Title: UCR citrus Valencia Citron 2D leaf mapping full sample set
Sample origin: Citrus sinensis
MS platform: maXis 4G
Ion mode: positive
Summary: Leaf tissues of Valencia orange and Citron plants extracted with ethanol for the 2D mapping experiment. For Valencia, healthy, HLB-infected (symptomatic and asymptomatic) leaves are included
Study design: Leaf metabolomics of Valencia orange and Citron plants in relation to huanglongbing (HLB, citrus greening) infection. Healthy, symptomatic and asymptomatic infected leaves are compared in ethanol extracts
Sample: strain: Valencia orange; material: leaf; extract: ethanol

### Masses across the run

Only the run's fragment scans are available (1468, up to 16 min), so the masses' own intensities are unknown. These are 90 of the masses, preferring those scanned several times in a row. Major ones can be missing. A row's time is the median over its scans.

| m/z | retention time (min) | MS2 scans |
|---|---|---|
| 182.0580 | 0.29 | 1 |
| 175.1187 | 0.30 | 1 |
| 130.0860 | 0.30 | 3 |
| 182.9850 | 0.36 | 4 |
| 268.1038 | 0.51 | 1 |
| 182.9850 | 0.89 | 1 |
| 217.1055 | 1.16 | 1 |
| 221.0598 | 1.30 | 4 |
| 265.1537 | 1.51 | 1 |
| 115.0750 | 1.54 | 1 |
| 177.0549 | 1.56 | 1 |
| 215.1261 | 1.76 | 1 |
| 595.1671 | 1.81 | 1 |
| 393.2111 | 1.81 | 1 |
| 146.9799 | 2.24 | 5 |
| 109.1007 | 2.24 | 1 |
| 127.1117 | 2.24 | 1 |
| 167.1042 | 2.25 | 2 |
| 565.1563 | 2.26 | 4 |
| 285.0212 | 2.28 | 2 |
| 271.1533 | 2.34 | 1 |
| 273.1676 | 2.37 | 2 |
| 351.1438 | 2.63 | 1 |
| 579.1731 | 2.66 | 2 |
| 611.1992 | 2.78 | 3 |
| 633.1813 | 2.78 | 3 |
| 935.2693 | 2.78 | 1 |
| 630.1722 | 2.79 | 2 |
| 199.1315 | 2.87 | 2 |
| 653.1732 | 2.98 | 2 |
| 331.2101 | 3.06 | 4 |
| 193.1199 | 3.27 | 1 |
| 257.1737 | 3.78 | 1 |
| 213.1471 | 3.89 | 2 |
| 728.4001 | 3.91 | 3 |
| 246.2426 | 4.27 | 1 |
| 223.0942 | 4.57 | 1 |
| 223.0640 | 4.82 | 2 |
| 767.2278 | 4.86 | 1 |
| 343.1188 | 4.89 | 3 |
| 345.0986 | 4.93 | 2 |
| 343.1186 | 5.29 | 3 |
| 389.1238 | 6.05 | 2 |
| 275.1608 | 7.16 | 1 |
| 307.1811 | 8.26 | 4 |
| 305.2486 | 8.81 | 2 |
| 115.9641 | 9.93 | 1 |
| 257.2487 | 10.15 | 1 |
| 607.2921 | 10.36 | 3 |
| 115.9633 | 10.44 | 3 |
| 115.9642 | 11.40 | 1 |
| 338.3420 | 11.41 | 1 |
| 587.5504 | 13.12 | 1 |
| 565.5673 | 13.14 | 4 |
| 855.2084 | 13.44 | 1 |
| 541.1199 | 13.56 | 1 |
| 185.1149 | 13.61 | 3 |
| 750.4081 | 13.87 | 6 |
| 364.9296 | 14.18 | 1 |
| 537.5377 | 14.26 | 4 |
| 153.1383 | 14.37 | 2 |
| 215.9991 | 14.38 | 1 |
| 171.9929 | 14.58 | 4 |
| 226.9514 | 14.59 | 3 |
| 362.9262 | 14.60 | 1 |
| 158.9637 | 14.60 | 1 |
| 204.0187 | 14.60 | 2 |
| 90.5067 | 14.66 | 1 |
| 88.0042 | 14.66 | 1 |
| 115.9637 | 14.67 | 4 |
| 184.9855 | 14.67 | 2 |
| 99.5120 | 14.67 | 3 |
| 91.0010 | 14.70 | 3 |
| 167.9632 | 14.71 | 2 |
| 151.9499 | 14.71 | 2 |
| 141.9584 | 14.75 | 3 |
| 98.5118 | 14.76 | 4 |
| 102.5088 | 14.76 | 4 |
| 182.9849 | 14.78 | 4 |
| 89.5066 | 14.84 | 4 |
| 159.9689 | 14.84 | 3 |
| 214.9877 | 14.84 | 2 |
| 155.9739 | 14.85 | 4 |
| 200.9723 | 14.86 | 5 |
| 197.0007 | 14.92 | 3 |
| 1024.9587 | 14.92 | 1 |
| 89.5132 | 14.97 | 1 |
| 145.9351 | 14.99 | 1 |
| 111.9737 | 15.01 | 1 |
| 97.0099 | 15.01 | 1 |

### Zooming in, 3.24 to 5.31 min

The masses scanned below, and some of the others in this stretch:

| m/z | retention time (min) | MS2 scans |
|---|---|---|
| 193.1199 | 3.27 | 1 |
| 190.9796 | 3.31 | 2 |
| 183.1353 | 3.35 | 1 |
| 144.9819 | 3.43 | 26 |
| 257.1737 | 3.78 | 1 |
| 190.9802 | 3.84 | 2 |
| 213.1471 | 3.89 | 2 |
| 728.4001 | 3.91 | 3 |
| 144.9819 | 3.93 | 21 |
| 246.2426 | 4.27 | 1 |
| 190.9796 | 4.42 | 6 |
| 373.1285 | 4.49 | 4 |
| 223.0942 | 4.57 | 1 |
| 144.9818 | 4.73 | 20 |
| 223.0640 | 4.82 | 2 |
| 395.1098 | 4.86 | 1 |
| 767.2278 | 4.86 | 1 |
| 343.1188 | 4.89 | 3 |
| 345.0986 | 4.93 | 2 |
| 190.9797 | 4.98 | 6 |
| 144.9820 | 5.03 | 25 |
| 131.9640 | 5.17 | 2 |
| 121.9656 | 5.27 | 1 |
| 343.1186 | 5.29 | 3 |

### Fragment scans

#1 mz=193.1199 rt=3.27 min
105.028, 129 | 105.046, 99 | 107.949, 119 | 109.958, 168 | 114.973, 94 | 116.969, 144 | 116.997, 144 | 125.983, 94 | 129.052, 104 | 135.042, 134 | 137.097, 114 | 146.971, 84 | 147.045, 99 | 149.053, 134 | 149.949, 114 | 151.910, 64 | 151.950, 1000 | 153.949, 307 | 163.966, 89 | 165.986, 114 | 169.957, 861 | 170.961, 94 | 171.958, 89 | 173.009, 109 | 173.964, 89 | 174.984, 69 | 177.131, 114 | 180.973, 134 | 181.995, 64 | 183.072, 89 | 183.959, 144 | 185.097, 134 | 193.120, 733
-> Ion formula C10H18NaO2+; adduct and structure open. Another ion of the same compound would help confirm this. Some main peaks are unassigned, so the spectrum may be mixed.

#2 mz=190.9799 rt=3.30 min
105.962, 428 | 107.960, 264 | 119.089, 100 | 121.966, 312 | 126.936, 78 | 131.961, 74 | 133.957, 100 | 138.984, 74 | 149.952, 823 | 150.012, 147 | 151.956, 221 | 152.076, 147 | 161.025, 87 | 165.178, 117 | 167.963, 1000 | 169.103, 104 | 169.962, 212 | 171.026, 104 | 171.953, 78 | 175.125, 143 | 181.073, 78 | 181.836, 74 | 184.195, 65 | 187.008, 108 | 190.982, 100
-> Likely inorganic or metal-containing ion.

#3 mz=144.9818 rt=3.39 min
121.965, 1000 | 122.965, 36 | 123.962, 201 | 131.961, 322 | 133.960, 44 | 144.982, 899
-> Likely inorganic or metal-containing ion.

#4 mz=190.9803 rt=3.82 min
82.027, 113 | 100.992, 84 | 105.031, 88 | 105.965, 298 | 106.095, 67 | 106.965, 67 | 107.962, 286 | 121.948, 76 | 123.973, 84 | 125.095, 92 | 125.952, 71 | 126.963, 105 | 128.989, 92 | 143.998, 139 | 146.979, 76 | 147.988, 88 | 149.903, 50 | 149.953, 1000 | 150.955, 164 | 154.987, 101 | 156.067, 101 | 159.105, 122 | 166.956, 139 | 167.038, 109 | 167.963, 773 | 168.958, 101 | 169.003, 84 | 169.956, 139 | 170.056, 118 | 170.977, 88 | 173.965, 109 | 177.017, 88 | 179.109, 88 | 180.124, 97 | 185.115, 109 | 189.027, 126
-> Likely inorganic or metal-containing ion. This scan alone may not settle the call.

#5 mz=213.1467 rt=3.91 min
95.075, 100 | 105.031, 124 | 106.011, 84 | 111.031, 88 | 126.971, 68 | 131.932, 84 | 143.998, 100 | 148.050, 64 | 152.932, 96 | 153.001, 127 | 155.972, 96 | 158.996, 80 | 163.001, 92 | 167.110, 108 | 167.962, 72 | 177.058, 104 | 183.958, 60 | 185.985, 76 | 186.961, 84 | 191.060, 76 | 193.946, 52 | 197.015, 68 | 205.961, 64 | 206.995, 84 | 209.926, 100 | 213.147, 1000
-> Best ion formula, uncertain: C12H21O3+. This scan alone may not settle the call.

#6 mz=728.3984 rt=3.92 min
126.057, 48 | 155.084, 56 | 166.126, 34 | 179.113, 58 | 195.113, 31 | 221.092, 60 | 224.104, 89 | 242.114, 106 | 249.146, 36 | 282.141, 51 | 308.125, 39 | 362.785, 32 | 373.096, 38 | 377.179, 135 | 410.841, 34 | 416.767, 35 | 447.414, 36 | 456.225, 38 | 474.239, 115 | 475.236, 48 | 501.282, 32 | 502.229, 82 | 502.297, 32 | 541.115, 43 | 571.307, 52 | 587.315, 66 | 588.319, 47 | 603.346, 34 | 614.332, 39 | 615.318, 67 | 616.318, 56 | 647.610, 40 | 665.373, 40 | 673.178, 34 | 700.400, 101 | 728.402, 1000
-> Best ion formula, uncertain: C36H54N7O9+.
Possible structures for C36H53N7O9 [M+H]+ (probability):
Citrusin III, CC(C)CC1NC(=O)C2CCCN2C(=O)C(CO)NC(=O)CNC(=O)C(Cc2ccc(O)cc2)NC(=O)C2CCCN2C(=O)C(CC(C)C)NC1=O: 0.23
CC(C)CC1NC(=O)C(Cc2ccc(O)cc2)NC(=O)CNC(=O)C(CO)NC(=O)C2CCCN2C(=O)C2CCCN2C(=O)C(CC(C)C)NC1=O: 0.14
other: 0.63
Annotated peaks:
155.084: C12H11+
179.113: C5H15N4O3+
195.113: C10H15N2O2+
221.092: C11H13N2O3+
282.141: C8H20N5O6+
502.229: C24H32N5O7+
603.346: C30H47N6O7+
615.318: C35H43N4O6+
700.400: C35H54N7O8+ (loss of CO)
728.402: C36H54N7O9+ precursor

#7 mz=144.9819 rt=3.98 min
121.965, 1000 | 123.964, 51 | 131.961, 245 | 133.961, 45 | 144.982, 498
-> Likely inorganic or metal-containing ion.

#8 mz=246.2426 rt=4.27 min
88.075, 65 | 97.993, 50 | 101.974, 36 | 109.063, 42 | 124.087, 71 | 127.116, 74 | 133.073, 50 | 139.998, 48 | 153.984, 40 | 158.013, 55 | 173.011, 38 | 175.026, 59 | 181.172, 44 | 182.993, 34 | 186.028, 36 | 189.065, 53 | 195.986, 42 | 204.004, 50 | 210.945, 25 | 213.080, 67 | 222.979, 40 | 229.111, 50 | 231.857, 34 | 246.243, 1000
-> Best ion formula, uncertain: C14H32NO2+. This scan alone may not settle the call.

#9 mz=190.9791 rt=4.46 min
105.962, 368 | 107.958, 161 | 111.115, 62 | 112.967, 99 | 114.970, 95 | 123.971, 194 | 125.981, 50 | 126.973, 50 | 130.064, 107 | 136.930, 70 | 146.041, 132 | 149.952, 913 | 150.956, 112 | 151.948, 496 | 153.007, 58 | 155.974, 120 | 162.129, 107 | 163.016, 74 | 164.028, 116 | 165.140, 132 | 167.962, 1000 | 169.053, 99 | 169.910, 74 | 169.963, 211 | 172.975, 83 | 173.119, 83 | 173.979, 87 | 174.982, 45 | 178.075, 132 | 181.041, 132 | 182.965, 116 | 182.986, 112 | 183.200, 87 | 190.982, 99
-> Likely inorganic or metal-containing ion. This scan alone may not settle the call.

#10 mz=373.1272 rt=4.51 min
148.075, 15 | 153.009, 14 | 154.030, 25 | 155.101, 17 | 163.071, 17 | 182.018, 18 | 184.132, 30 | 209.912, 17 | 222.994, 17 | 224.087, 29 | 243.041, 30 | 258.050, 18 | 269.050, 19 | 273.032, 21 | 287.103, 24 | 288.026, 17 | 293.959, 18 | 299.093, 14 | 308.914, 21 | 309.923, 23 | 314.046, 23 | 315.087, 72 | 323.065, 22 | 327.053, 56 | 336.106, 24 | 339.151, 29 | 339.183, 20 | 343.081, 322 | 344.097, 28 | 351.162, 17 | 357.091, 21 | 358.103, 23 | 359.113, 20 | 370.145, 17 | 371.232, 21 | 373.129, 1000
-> C20H21O7+; most likely C20H20O7 as [M+H]+. No structure assigned.
Annotated peaks:
315.087: C17H15O6+ (loss of C3H6O)
343.081: C18H15O7+ (loss of C2H6)
359.113: C19H19O7+ (loss of CH2)
373.129: C20H21O7+ precursor

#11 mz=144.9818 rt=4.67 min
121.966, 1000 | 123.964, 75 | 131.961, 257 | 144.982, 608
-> Likely inorganic or metal-containing ion.

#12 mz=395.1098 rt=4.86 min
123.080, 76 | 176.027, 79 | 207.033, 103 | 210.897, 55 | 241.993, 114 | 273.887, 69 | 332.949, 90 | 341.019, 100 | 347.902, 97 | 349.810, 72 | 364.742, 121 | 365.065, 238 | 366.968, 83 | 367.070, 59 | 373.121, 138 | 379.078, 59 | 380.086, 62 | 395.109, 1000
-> C20H20NaO7+; most likely C20H20O7 as [M+Na]+. No structure assigned.

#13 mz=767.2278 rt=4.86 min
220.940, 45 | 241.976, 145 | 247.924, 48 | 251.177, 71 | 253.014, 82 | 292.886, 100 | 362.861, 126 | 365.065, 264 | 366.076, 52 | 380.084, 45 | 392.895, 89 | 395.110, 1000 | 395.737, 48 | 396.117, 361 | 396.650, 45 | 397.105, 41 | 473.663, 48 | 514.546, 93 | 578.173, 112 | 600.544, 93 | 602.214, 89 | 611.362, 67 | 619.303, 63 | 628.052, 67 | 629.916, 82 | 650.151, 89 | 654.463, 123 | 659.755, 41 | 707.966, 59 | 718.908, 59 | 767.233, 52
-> Comes out with scan 12, and together they fit one molecule, C20H20O7, as [M+Na]+ there and [2M+Na]+ here. So this ion is probably C40H40NaO14+.

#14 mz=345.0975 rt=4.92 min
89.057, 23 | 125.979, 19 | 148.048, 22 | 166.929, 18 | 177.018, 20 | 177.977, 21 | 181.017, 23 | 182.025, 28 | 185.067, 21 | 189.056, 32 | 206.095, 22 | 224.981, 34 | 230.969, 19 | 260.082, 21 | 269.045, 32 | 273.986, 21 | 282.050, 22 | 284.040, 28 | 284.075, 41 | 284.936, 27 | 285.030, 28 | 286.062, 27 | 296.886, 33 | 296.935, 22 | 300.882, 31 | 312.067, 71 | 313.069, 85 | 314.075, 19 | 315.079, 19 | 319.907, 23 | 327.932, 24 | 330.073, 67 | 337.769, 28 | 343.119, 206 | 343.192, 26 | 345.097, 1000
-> Best ion formula, uncertain: C18H17O7+.

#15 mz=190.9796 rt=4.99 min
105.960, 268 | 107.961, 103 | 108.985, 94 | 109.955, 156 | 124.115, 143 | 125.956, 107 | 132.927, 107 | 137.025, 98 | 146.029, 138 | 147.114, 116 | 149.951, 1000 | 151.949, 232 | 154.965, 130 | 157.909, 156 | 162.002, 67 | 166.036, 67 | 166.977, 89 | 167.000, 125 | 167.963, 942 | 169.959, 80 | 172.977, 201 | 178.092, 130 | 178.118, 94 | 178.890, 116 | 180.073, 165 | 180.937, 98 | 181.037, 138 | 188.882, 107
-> Likely inorganic or metal-containing ion. This scan alone may not settle the call.

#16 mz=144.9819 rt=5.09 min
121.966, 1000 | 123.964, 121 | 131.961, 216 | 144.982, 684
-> Likely inorganic or metal-containing ion.

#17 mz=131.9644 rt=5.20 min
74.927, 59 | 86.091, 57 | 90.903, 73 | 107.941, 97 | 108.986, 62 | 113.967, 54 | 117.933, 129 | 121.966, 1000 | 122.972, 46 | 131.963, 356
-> Likely inorganic or metal-containing ion.

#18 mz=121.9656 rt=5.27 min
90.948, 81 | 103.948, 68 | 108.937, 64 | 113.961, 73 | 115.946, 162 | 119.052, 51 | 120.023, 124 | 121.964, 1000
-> Likely inorganic or metal-containing ion. This scan alone may not settle the call.

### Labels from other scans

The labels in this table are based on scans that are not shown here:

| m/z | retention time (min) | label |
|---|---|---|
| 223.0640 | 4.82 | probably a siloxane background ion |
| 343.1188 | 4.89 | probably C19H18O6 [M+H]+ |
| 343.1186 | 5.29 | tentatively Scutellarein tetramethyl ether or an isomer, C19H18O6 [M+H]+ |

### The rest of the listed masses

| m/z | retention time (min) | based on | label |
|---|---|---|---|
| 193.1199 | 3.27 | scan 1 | probably C10H18NaO2+ (the spectrum may be mixed) |
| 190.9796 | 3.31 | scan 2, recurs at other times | probably an inorganic or metal-containing ion (perhaps background, or a peak's tail) |
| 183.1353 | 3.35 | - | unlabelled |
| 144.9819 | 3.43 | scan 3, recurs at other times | probably an inorganic or metal-containing ion (perhaps background, or a peak's tail) |
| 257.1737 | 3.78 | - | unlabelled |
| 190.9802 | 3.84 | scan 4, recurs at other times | probably an inorganic or metal-containing ion (perhaps background, or a peak's tail) |
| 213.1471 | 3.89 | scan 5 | tentatively C12H21O3+ |
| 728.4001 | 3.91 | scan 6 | tentatively C36H54N7O9+ |
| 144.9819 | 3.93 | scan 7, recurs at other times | probably an inorganic or metal-containing ion (perhaps background, or a peak's tail) |
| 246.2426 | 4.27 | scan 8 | tentatively C14H32NO2+ |
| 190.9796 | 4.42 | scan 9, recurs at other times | probably an inorganic or metal-containing ion (perhaps background, or a peak's tail) |
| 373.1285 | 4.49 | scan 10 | probably C20H20O7 [M+H]+ |
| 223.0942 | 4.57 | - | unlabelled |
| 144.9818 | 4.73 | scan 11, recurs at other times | probably an inorganic or metal-containing ion (perhaps background, or a peak's tail) |
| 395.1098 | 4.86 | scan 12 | probably C20H20O7 [M+Na]+ |
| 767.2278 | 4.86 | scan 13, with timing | probably [2M+Na]+ of the molecule that gives 395.1098 (C20H20O7) |
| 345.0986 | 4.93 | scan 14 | tentatively C18H17O7+ |
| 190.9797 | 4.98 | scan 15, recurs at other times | probably an inorganic or metal-containing ion (perhaps background, or a peak's tail) |
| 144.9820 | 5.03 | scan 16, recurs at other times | probably an inorganic or metal-containing ion (perhaps background, or a peak's tail) |
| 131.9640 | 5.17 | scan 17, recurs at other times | probably an inorganic or metal-containing ion (perhaps background, or a peak's tail) |
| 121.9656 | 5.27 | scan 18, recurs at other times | probably an inorganic or metal-containing ion (perhaps background, or a peak's tail) |

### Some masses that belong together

- At 4.86 min, 2 masses probably come from one molecule, C20H20O7: 395.1098 [M+Na]+ and 767.2278 [2M+Na]+.